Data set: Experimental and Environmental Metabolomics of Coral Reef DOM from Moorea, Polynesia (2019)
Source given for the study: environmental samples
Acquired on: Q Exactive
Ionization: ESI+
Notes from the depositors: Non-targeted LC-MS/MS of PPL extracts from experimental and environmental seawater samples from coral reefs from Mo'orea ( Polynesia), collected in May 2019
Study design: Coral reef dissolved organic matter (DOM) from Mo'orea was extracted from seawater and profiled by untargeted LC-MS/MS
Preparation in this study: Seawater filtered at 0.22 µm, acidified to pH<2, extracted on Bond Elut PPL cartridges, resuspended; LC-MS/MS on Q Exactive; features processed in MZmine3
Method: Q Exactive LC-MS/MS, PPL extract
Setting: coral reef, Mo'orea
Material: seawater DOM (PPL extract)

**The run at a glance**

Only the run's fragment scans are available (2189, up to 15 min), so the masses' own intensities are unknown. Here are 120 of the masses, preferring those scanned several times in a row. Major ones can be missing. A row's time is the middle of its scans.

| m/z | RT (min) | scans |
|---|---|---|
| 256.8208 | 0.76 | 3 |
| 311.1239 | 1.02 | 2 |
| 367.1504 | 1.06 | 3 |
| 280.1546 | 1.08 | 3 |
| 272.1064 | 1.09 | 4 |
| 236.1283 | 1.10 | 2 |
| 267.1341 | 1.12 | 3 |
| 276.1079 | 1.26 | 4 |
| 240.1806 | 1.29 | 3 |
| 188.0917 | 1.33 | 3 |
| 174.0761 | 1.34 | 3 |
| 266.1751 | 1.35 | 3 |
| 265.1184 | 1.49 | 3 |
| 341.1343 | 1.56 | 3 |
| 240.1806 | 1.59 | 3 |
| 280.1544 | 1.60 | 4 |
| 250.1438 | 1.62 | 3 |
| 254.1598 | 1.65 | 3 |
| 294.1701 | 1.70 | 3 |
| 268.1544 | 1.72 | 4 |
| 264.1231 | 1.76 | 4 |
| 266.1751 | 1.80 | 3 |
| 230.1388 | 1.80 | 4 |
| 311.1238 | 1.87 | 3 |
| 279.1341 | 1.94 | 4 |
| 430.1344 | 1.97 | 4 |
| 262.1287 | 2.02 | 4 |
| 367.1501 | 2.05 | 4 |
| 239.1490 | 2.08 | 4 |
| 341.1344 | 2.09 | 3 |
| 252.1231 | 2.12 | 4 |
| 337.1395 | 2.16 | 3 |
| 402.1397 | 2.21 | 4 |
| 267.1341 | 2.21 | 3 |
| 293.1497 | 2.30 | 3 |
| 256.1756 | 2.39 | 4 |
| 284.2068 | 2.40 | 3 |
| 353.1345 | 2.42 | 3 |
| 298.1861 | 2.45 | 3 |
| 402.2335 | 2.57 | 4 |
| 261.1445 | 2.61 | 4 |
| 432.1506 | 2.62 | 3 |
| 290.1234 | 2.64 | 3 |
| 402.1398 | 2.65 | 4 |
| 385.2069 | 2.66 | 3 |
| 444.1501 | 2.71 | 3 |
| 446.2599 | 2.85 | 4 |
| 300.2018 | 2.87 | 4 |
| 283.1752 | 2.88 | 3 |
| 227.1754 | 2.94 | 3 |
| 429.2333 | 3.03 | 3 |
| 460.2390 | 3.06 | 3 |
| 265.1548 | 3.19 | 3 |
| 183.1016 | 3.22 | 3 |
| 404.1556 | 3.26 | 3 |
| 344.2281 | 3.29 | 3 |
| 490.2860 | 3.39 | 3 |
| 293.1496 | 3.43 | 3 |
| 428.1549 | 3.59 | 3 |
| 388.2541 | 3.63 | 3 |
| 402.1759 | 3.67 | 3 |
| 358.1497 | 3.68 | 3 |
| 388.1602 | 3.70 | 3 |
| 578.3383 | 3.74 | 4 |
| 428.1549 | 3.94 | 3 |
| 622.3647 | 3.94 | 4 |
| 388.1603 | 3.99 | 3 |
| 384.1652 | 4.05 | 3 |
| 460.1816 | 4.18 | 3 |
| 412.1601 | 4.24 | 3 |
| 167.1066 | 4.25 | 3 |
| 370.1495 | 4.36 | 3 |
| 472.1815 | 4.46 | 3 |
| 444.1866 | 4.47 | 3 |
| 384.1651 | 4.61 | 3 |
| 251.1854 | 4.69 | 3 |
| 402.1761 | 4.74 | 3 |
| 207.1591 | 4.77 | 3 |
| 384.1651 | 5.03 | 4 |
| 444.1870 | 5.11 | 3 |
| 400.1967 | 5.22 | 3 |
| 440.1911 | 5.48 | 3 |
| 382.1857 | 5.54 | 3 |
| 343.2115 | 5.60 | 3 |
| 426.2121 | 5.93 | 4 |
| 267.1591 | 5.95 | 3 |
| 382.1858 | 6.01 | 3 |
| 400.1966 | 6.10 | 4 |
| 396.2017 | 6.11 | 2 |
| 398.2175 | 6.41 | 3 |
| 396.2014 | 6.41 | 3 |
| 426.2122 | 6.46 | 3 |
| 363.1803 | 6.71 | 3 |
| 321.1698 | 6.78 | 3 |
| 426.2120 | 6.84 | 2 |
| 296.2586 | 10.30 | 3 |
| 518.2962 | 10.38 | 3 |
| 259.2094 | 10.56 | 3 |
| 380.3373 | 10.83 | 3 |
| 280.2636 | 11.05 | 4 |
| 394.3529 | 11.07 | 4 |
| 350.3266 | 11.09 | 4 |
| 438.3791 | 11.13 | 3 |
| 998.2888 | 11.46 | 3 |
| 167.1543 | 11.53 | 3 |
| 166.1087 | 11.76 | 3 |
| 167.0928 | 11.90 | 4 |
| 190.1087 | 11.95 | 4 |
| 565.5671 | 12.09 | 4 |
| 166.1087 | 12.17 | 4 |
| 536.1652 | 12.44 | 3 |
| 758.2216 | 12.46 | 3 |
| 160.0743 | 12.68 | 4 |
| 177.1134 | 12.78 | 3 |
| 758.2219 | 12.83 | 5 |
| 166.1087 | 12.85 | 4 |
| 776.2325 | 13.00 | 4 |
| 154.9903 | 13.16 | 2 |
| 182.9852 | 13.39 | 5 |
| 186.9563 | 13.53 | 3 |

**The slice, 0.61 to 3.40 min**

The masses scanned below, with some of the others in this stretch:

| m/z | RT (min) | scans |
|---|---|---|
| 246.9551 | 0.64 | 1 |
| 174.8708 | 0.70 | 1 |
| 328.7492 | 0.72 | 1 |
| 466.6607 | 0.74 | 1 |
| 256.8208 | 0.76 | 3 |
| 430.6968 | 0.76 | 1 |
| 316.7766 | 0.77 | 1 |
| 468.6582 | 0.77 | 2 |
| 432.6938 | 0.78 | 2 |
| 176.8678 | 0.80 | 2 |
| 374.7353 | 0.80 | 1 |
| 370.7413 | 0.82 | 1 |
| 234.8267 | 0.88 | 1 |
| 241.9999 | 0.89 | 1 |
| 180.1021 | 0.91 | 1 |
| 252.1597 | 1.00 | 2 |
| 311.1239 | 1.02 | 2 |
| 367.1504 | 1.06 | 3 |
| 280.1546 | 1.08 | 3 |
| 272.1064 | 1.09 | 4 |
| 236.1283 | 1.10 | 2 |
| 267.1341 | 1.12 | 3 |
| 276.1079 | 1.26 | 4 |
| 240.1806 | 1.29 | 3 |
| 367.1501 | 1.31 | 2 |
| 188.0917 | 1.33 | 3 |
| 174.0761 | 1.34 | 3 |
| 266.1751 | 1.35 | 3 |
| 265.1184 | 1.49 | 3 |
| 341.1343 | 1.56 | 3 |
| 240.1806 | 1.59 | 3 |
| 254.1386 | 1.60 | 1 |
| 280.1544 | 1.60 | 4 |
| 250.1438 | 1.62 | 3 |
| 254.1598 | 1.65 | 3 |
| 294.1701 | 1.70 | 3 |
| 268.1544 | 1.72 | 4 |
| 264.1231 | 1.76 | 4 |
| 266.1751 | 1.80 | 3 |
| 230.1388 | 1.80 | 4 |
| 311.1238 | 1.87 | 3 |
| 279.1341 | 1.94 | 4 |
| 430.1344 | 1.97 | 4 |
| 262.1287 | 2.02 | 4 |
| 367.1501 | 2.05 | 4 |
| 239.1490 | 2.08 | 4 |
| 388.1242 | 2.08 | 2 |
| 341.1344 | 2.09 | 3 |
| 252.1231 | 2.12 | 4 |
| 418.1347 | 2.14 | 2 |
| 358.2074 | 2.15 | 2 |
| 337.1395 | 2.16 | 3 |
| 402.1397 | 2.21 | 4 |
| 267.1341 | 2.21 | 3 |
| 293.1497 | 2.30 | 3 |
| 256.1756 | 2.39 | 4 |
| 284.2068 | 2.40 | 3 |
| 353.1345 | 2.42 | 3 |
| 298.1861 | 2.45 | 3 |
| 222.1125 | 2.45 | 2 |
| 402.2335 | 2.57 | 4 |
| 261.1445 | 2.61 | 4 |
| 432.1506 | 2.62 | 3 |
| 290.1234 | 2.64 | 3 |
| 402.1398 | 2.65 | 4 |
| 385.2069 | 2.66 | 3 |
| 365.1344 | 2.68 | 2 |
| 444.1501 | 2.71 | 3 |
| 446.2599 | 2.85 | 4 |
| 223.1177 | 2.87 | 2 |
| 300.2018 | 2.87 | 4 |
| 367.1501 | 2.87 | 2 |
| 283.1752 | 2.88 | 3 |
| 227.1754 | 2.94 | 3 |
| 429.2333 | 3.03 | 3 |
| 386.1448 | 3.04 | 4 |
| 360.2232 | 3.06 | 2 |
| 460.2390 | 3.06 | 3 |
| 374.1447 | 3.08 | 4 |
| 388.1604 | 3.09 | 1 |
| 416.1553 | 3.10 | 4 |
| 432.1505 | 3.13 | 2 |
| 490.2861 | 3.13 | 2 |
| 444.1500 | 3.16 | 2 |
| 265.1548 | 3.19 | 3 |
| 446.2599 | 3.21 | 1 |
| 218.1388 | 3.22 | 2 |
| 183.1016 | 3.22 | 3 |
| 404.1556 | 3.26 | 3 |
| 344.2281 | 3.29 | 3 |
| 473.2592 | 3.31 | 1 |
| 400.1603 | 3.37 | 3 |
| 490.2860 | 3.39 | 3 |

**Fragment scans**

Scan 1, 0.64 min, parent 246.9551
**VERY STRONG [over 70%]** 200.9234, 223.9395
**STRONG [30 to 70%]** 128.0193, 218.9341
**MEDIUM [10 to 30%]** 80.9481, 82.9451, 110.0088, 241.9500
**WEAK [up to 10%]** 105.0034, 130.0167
Reads as inorganic or metal-containing ion.

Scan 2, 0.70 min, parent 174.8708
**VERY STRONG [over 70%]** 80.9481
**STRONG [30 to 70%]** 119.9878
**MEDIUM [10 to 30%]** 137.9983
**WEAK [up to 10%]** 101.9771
Reads as inorganic or metal-containing ion.

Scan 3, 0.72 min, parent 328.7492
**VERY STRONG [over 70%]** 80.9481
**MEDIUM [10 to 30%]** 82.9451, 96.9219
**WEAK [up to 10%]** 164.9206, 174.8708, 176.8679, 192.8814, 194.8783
Reads as inorganic or metal-containing ion.

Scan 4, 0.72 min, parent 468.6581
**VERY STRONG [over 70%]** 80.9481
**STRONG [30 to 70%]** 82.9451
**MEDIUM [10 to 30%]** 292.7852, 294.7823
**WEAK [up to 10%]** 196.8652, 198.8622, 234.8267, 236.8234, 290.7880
Reads as inorganic or metal-containing ion.

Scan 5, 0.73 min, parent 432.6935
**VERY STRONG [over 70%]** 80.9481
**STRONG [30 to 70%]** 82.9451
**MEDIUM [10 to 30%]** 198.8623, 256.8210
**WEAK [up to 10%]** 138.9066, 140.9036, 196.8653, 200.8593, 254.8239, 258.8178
Reads as inorganic or metal-containing ion.

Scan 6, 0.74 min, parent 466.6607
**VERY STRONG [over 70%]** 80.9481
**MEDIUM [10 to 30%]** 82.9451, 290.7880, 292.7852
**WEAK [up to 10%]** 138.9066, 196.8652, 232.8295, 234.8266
Reads as inorganic or metal-containing ion.

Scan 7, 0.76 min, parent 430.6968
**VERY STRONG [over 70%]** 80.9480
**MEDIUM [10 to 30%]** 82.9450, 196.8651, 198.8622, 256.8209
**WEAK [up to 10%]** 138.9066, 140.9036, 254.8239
Reads as inorganic or metal-containing ion.

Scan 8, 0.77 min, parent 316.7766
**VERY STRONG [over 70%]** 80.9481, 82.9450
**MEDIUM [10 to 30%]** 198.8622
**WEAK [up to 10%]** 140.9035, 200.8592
Reads as inorganic or metal-containing ion.

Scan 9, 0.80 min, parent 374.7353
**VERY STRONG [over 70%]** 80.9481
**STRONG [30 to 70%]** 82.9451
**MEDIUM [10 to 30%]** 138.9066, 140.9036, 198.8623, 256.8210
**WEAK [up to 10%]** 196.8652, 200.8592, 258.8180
Reads as inorganic or metal-containing ion.

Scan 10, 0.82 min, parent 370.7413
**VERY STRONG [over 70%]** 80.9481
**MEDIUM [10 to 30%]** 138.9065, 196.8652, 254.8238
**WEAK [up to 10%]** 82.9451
Reads as inorganic or metal-containing ion.

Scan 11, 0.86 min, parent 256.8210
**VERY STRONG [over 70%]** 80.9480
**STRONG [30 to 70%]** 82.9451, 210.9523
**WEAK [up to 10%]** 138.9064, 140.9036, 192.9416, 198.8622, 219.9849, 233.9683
Reads as inorganic or metal-containing ion.

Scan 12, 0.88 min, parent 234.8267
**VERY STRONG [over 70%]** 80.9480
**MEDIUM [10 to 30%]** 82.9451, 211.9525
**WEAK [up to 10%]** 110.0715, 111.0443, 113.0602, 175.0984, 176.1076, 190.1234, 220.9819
Formula: undetermined. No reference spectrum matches.

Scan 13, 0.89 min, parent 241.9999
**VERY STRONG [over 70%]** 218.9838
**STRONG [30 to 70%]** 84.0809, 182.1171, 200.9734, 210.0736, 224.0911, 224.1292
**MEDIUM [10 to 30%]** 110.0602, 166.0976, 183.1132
Reads as inorganic or metal-containing ion. This scan alone may not settle the call.

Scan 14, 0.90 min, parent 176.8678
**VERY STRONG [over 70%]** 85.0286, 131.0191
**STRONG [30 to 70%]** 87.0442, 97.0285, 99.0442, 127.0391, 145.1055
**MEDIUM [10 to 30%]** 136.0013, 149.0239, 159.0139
Formula: undetermined. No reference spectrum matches.

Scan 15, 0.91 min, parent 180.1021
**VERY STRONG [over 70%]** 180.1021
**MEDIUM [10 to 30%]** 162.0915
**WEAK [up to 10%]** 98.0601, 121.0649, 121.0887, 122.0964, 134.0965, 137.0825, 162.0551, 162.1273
C10H14NO2+; most likely C10H13NO2 as [M+H]+. No structure assigned.
Assigned peaks:
- 180.1021 = C10H14NO2+ precursor
- 162.0915 = C10H12NO+ (loss of H2O)
- 134.0965 = C9H12N+ (loss of CH2O2)
- 122.0964 = C8H12N+ (loss of C2H2O2)
- 121.0887 = C8H11N+•
- 121.0649 = C8H9O+ (loss of C2H5NO)
- 98.0601 = C5H8NO+ (loss of C5H6O)
Possible structures for C10H13NO2 [M+H]+ (probability):
- fusaric acid, CCCCc1ccc(C(=O)O)nc1: 0.10
- 3-(5-ethyl-2-pyridinyl)propanoic acid, CCc1ccc(CCC(=O)O)nc1: 0.04
- something else: 0.86

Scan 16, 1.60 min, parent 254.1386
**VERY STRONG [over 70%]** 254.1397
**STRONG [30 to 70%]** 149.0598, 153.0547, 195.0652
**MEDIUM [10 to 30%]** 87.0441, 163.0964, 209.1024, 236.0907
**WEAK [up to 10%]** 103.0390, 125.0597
C13H20NO4+; most likely C13H19NO4 as [M+H]+. No structure assigned.
Assigned peaks:
- 254.1397 = C13H20NO4+ precursor
- 195.0652 = C10H11O4+ (loss of C3H9N)
- 163.0964 = C7H15O4+ (loss of C6H5N)
- 153.0547 = C8H9O3+ (loss of C5H11NO)
- 149.0598 = C9H9O2+ (loss of C4H11NO2)
- 125.0597 = C7H9O2+ (loss of C6H11NO2)
- 103.0390 = C4H7O3+ (loss of C9H13NO)
- 87.0441 = C4H7O2+ (loss of C9H13NO2)

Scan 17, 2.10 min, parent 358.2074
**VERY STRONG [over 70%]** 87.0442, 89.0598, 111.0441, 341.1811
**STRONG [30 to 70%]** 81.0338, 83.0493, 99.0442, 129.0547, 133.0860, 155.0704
C14H32NO9+; most likely C14H28O9 as [M+NH4]+. No structure assigned.
Assigned peaks:
- 341.1811 = C14H29O9+ (loss of NH3)
- 155.0704 = C8H11O3+
- 133.0860 = C6H13O3+
- 129.0547 = C6H9O3+
- 111.0441 = C6H7O2+
- 99.0442 = C5H7O2+
- 89.0598 = C4H9O2+
- 87.0442 = C4H7O2+
- 83.0493 = C5H7O+
- 81.0338 = C5H5O+

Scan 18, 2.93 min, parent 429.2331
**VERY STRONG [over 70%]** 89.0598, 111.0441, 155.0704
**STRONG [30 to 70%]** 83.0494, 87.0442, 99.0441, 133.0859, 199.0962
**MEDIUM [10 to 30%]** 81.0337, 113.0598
C18H37O11+; most likely C18H36O11 as [M+H]+. No structure assigned. Class: Organooxygen compounds.
Assigned peaks:
- 199.0962 = C10H15O4+
- 155.0704 = C8H11O3+
- 133.0859 = C6H13O3+
- 113.0598 = C6H9O2+
- 111.0441 = C6H7O2+
- 99.0441 = C5H7O2+
- 89.0598 = C4H9O2+
- 87.0442 = C4H7O2+
- 83.0494 = C5H7O+
- 81.0337 = C5H5O+

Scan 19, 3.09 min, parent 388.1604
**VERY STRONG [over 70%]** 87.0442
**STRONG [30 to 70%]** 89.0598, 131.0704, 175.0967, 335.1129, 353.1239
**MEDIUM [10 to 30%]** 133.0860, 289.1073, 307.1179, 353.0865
C17H26NO9+; most likely C17H22O9 as [M+NH4]+. No structure assigned.
Assigned peaks:
- 353.1239 = C17H21O8+ (loss of H2O + NH3)
- 335.1129 = C17H19O7+ (loss of 2 H2O + NH3)
- 307.1179 = C16H19O6+
- 289.1073 = C16H17O5+
- 175.0967 = C8H15O4+
- 133.0860 = C6H13O3+
- 131.0704 = C6H11O3+
- 89.0598 = C4H9O2+
- 87.0442 = C4H7O2+

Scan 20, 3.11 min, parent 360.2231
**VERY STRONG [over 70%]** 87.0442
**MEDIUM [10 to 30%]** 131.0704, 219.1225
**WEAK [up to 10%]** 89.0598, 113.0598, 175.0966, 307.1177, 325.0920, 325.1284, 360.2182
The ion is C14H34NO9+. Another ion of the same compound would help confirm this.
Assigned peaks:
- 175.0966 = C8H15O4+
- 131.0704 = C6H11O3+
- 113.0598 = C6H9O2+
- 89.0598 = C4H9O2+
- 87.0442 = C4H7O2+

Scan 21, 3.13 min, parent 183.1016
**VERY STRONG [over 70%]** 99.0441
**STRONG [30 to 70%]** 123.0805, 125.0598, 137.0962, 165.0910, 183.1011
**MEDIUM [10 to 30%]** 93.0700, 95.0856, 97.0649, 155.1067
The ion is C10H15O3+. May be an in-source fragment.
Assigned peaks:
- 183.1011 = C10H15O3+ precursor
- 165.0910 = C10H13O2+ (loss of H2O)
- 155.1067 = C9H15O2+ (loss of CO)
- 137.0962 = C9H13O+ (loss of CH2O2)
- 125.0598 = C7H9O2+ (loss of C3H6O)
- 123.0805 = C8H11O+ (loss of C2H4O2)
- 99.0441 = C5H7O2+ (loss of C5H8O)
- 97.0649 = C6H9O+ (loss of C4H6O2)
- 95.0856 = C7H11+ (loss of C3H4O3)
- 93.0700 = C7H9+ (loss of C3H6O3)

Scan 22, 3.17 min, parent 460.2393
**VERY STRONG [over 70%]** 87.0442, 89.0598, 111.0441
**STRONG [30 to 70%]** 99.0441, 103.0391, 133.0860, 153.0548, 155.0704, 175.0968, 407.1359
C18H38NO12+; most likely C18H34O12 as [M+NH4]+. No structure assigned.
Assigned peaks:
- 175.0968 = C8H15O4+
- 155.0704 = C8H11O3+
- 153.0548 = C8H9O3+
- 133.0860 = C6H13O3+
- 111.0441 = C6H7O2+
- 103.0391 = C4H7O3+
- 99.0441 = C5H7O2+
- 89.0598 = C4H9O2+
- 87.0442 = C4H7O2+

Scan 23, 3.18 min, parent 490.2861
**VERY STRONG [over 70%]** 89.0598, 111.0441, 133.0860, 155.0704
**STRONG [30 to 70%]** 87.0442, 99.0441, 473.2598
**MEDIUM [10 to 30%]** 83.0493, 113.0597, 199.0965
C20H44NO12+; most likely C20H40O12 as [M+NH4]+. No structure assigned. Class: Organooxygen compounds.
Assigned peaks:
- 473.2598 = C20H41O12+ (loss of NH3)
- 199.0965 = C10H15O4+
- 155.0704 = C8H11O3+
- 133.0860 = C6H13O3+
- 113.0597 = C6H9O2+
- 111.0441 = C6H7O2+
- 99.0441 = C5H7O2+
- 89.0598 = C4H9O2+
- 87.0442 = C4H7O2+
- 83.0493 = C5H7O+

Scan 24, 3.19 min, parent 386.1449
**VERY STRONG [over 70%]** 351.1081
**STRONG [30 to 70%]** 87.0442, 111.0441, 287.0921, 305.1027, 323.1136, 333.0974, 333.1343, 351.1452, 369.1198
The ion is C17H24NO9+.
Assigned peaks:
- 351.1081 = C17H19O8+ (loss of H2O + NH3)
- 333.0974 = C17H17O7+ (loss of 2 H2O + NH3)
- 323.1136 = C16H19O7+ (loss of CH5NO2)
- 305.1027 = C16H17O6+
- 287.0921 = C16H15O5+
- 111.0441 = C6H7O2+
- 87.0442 = C4H7O2+

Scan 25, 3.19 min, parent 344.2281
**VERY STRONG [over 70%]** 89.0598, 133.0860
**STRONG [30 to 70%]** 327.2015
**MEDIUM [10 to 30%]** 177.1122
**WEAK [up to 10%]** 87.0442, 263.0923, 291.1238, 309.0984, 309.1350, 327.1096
[M+NH4]+ of C14H30O8: heptaethylene glycol, OCCOCCOCCOCCOCCOCCOCCO, or an isomer much like it.
Assigned peaks:
- 327.2015 = C14H31O8+ (loss of NH3)
- 177.1122 = C8H17O4+
- 133.0860 = C6H13O3+
- 89.0598 = C4H9O2+
- 87.0442 = C4H7O2+
Possible structures for C14H30O8 [M+NH4]+ (probability):
- heptaethylene glycol, OCCOCCOCCOCCOCCOCCOCCO: 0.15
- something else: 0.85

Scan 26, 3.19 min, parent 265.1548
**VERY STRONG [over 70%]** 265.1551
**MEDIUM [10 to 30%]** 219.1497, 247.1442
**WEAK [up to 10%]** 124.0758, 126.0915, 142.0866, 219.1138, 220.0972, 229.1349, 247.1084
The ion is C14H21N2O3+.
Assigned peaks:
- 265.1551 = C14H21N2O3+ precursor
- 247.1442 = C14H19N2O2+ (loss of H2O)
- 220.0972 = C12H14NO3+ (loss of C2H7N)
- 219.1497 = C13H19N2O+ (loss of CH2O2)
- 219.1138 = C12H15N2O2+ (loss of C2H6O)
- 142.0866 = C7H12NO2+ (loss of C7H9NO)
- 126.0915 = C7H12NO+ (loss of C7H9NO2)
- 124.0758 = C7H10NO+ (loss of C7H11NO2)

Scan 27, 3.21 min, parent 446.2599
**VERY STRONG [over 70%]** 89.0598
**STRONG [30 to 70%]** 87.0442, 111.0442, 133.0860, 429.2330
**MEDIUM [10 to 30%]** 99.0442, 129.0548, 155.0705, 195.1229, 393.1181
C18H40NO11+; most likely C18H36O11 as [M+NH4]+. No structure assigned.
Assigned peaks:
- 429.2330 = C18H37O11+ (loss of NH3)
- 195.1229 = C8H19O5+
- 155.0705 = C8H11O3+
- 133.0860 = C6H13O3+
- 129.0548 = C6H9O3+
- 111.0442 = C6H7O2+
- 99.0442 = C5H7O2+
- 89.0598 = C4H9O2+
- 87.0442 = C4H7O2+

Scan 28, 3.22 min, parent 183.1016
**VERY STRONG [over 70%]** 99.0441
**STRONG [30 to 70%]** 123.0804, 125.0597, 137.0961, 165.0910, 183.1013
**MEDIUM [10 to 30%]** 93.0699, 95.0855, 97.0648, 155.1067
The ion is C10H15O3+.
Assigned peaks:
- 183.1013 = C10H15O3+ precursor
- 165.0910 = C10H13O2+ (loss of H2O)
- 155.1067 = C9H15O2+ (loss of CO)
- 137.0961 = C9H13O+ (loss of CH2O2)
- 125.0597 = C7H9O2+ (loss of C3H6O)
- 123.0804 = C8H11O+ (loss of C2H4O2)
- 99.0441 = C5H7O2+ (loss of C5H8O)
- 97.0648 = C6H9O+ (loss of C4H6O2)
- 95.0855 = C7H11+ (loss of C3H4O3)
- 93.0699 = C7H9+ (loss of C3H6O3)

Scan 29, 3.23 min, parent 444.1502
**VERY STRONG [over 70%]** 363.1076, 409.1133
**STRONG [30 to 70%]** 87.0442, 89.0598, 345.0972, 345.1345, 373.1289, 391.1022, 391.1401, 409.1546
C19H26NO11+; most likely C19H22O11 as [M+NH4]+. No structure assigned.
Assigned peaks:
- 409.1133 = C19H21O10+ (loss of H2O + NH3)
- 391.1022 = C19H19O9+ (loss of 2 H2O + NH3)
- 363.1076 = C18H19O8+
- 345.0972 = C18H17O7+
- 89.0598 = C4H9O2+
- 87.0442 = C4H7O2+

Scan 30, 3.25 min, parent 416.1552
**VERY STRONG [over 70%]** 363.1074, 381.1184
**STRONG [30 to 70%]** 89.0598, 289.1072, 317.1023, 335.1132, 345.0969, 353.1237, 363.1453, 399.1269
C18H26NO10+; most likely C18H22O10 as [M+NH4]+. No structure assigned.
Assigned peaks:
- 381.1184 = C18H21O9+ (loss of H2O + NH3)
- 363.1074 = C18H19O8+ (loss of 2 H2O + NH3)
- 353.1237 = C17H21O8+ (loss of CH5NO2)
- 345.0969 = C18H17O7+
- 335.1132 = C17H19O7+
- 317.1023 = C17H17O6+
- 289.1072 = C16H17O5+
- 89.0598 = C4H9O2+

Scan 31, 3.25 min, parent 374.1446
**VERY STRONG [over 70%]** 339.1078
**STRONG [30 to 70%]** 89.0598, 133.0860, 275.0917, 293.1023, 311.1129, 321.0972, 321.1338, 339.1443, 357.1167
C16H24NO9+; most likely C16H20O9 as [M+NH4]+. No structure assigned.
Assigned peaks:
- 339.1078 = C16H19O8+ (loss of H2O + NH3)
- 321.0972 = C16H17O7+ (loss of 2 H2O + NH3)
- 311.1129 = C15H19O7+ (loss of CH5NO2)
- 293.1023 = C15H17O6+
- 275.0917 = C15H15O5+
- 133.0860 = C6H13O3+
- 89.0598 = C4H9O2+

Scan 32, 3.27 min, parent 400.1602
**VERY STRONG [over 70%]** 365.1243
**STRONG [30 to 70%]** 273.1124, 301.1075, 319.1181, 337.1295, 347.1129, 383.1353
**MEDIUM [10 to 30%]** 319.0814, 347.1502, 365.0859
The ion is C18H26NO9+.
Assigned peaks:
- 365.1243 = C18H21O8+ (loss of H2O + NH3)
- 347.1129 = C18H19O7+ (loss of 2 H2O + NH3)
- 337.1295 = C17H21O7+ (loss of CH5NO2)
- 319.1181 = C17H19O6+
- 319.0814 = C16H15O7+
- 301.1075 = C17H17O5+
- 273.1124 = C16H17O4+

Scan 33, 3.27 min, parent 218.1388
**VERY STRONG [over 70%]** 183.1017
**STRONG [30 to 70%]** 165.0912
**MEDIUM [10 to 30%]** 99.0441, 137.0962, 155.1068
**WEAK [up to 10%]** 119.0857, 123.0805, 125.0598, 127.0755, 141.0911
C10H20NO4+; most likely C10H16O4 as [M+NH4]+. No structure assigned.
Assigned peaks:
- 183.1017 = C10H15O3+ (loss of H2O + NH3)
- 165.0912 = C10H13O2+ (loss of 2 H2O + NH3)
- 155.1068 = C9H15O2+ (loss of CH5NO2)
- 141.0911 = C8H13O2+ (loss of C2H7NO2)
- 137.0962 = C9H13O+
- 127.0755 = C7H11O2+ (loss of C3H9NO2)
- 125.0598 = C7H9O2+
- 123.0805 = C8H11O+
- 119.0857 = C9H11+
- 99.0441 = C5H7O2+ (loss of C5H13NO2)
Possible structures for C10H16O4 [M+NH4]+ (probability):
- 6,9-dioxo-decanoic acid, CC(=O)CCC(=O)CCCCC(=O)O: 0.12
- something else: 0.88

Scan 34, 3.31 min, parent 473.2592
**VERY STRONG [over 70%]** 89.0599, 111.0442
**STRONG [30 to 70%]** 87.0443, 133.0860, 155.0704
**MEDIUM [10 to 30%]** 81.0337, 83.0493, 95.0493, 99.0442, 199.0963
C20H41O12+; most likely C20H40O12 as [M+H]+. No structure assigned.
Assigned peaks:
- 199.0963 = C10H15O4+
- 155.0704 = C8H11O3+
- 133.0860 = C6H13O3+
- 111.0442 = C6H7O2+
- 99.0442 = C5H7O2+
- 95.0493 = C6H7O+
- 89.0599 = C4H9O2+
- 87.0443 = C4H7O2+
- 83.0493 = C5H7O+
- 81.0337 = C5H5O+

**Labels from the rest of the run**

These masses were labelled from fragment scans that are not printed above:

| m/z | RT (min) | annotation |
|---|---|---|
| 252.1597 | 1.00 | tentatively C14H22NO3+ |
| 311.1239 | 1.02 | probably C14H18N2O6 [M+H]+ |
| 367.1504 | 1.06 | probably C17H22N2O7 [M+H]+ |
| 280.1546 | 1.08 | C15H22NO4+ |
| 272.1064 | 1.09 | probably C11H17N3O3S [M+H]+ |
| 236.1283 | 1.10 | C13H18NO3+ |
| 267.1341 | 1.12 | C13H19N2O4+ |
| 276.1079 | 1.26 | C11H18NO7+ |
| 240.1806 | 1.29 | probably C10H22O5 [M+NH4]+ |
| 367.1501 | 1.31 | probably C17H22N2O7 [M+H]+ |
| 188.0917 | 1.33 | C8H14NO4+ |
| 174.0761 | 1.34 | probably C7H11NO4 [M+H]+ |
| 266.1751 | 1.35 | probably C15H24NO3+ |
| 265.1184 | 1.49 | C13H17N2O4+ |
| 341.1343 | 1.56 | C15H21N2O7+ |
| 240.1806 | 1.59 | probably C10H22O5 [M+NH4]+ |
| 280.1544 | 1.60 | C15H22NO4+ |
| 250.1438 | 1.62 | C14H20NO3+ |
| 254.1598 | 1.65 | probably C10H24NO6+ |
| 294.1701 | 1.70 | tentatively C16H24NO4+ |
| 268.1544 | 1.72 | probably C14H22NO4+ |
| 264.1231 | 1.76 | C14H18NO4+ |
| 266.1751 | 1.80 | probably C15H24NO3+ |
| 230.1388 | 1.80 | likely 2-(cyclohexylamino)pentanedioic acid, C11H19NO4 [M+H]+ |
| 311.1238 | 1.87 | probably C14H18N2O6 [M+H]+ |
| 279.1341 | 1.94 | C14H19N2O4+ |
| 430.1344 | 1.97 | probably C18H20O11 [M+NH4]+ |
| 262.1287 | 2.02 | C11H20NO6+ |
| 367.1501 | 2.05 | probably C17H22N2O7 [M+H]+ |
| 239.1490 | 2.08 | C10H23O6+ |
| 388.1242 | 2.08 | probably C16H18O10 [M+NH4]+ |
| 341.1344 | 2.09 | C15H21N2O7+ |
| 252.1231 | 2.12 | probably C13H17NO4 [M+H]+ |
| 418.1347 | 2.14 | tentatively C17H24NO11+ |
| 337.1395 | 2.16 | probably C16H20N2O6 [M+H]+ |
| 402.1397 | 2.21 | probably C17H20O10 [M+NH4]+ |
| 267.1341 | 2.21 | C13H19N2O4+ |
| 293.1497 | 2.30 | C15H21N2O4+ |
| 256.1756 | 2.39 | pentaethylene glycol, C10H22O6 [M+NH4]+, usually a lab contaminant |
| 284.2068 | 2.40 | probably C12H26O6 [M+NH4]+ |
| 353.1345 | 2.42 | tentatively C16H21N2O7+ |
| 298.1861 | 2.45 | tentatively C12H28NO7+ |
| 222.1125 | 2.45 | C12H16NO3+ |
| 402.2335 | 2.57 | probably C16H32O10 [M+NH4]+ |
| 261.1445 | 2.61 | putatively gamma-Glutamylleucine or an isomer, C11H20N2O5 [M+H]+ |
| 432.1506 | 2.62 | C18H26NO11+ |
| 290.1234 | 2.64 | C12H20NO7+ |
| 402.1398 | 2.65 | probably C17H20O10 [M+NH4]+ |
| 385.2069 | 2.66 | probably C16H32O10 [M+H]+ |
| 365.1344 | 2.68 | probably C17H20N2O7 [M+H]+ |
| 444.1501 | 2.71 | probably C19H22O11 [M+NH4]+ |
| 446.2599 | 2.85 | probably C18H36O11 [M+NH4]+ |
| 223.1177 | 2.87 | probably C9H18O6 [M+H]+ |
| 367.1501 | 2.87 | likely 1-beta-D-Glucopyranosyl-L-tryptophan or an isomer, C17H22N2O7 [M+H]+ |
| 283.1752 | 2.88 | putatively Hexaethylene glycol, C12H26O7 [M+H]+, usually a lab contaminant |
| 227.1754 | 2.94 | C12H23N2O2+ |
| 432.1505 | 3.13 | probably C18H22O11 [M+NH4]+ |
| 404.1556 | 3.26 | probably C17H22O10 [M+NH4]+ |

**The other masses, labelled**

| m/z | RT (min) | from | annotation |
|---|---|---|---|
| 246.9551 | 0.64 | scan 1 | probably an inorganic or metal-containing ion |
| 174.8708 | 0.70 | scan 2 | probably an inorganic or metal-containing ion |
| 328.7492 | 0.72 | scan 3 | probably an inorganic or metal-containing ion |
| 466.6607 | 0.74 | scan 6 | probably an inorganic or metal-containing ion |
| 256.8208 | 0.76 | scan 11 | probably an inorganic or metal-containing ion |
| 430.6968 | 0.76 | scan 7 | probably an inorganic or metal-containing ion |
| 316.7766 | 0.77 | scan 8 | probably an inorganic or metal-containing ion |
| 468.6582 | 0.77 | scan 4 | probably an inorganic or metal-containing ion |
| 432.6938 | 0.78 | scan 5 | probably an inorganic or metal-containing ion |
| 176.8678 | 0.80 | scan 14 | unlabelled |
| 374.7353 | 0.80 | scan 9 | probably an inorganic or metal-containing ion |
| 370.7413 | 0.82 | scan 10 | probably an inorganic or metal-containing ion |
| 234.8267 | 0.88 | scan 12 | unlabelled |
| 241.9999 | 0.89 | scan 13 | probably an inorganic or metal-containing ion |
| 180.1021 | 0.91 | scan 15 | probably C10H13NO2 [M+H]+ |
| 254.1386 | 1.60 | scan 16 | probably C13H19NO4 [M+H]+ |
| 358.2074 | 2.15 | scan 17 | probably C14H28O9 [M+NH4]+ |
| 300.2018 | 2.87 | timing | probably [M+NH4]+ of the molecule that gives 283.1752 (putatively Hexaethylene glycol), usually a lab contaminant |
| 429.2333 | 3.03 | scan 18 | probably C18H36O11 [M+H]+ |
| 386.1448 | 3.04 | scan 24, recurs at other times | C17H24NO9+ (perhaps background, or a peak's tail) |
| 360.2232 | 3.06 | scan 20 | probably C14H34NO9+ |
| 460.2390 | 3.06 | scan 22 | probably C18H34O12 [M+NH4]+ |
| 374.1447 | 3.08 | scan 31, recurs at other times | probably C16H20O9 [M+NH4]+ (perhaps background, or a peak's tail) |
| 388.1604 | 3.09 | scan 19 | probably C17H22O9 [M+NH4]+ |
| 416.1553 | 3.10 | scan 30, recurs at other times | probably C18H22O10 [M+NH4]+ (perhaps background, or a peak's tail) |
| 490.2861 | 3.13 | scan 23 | probably C20H40O12 [M+NH4]+ |
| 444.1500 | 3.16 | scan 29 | probably C19H22O11 [M+NH4]+ |
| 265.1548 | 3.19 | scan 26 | C14H21N2O3+ |
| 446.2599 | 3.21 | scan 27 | probably C18H36O11 [M+NH4]+ |
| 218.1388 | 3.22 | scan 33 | probably C10H16O4 [M+NH4]+ |
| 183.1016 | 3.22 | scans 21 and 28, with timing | probably [M+H-H2O]+ of the molecule that gives 218.1388 (C10H16O4) |
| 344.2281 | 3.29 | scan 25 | heptaethylene glycol or an isomer, C14H30O8 [M+NH4]+, usually a lab contaminant |
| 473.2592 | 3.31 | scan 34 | probably C20H40O12 [M+H]+ |
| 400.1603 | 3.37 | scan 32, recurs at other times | C18H26NO9+ (perhaps background, or a peak's tail) |
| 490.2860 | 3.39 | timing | probably [M+NH4]+ of the molecule that gives 473.2592 (C20H40O12) |

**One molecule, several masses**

- At 2.88 min, 2 masses probably come from one molecule, putatively Hexaethylene glycol (C12H26O7), usually a lab contaminant: 283.1752 [M+H]+ and 300.2018 [M+NH4]+.
- At 3.22 min, 2 masses probably come from one molecule, C10H16O4: 218.1388 [M+NH4]+ and 183.1016 [M+H-H2O]+.
- At 3.31 min, 2 masses probably come from one molecule, C20H40O12: 473.2592 [M+H]+ and 490.2860 [M+NH4]+.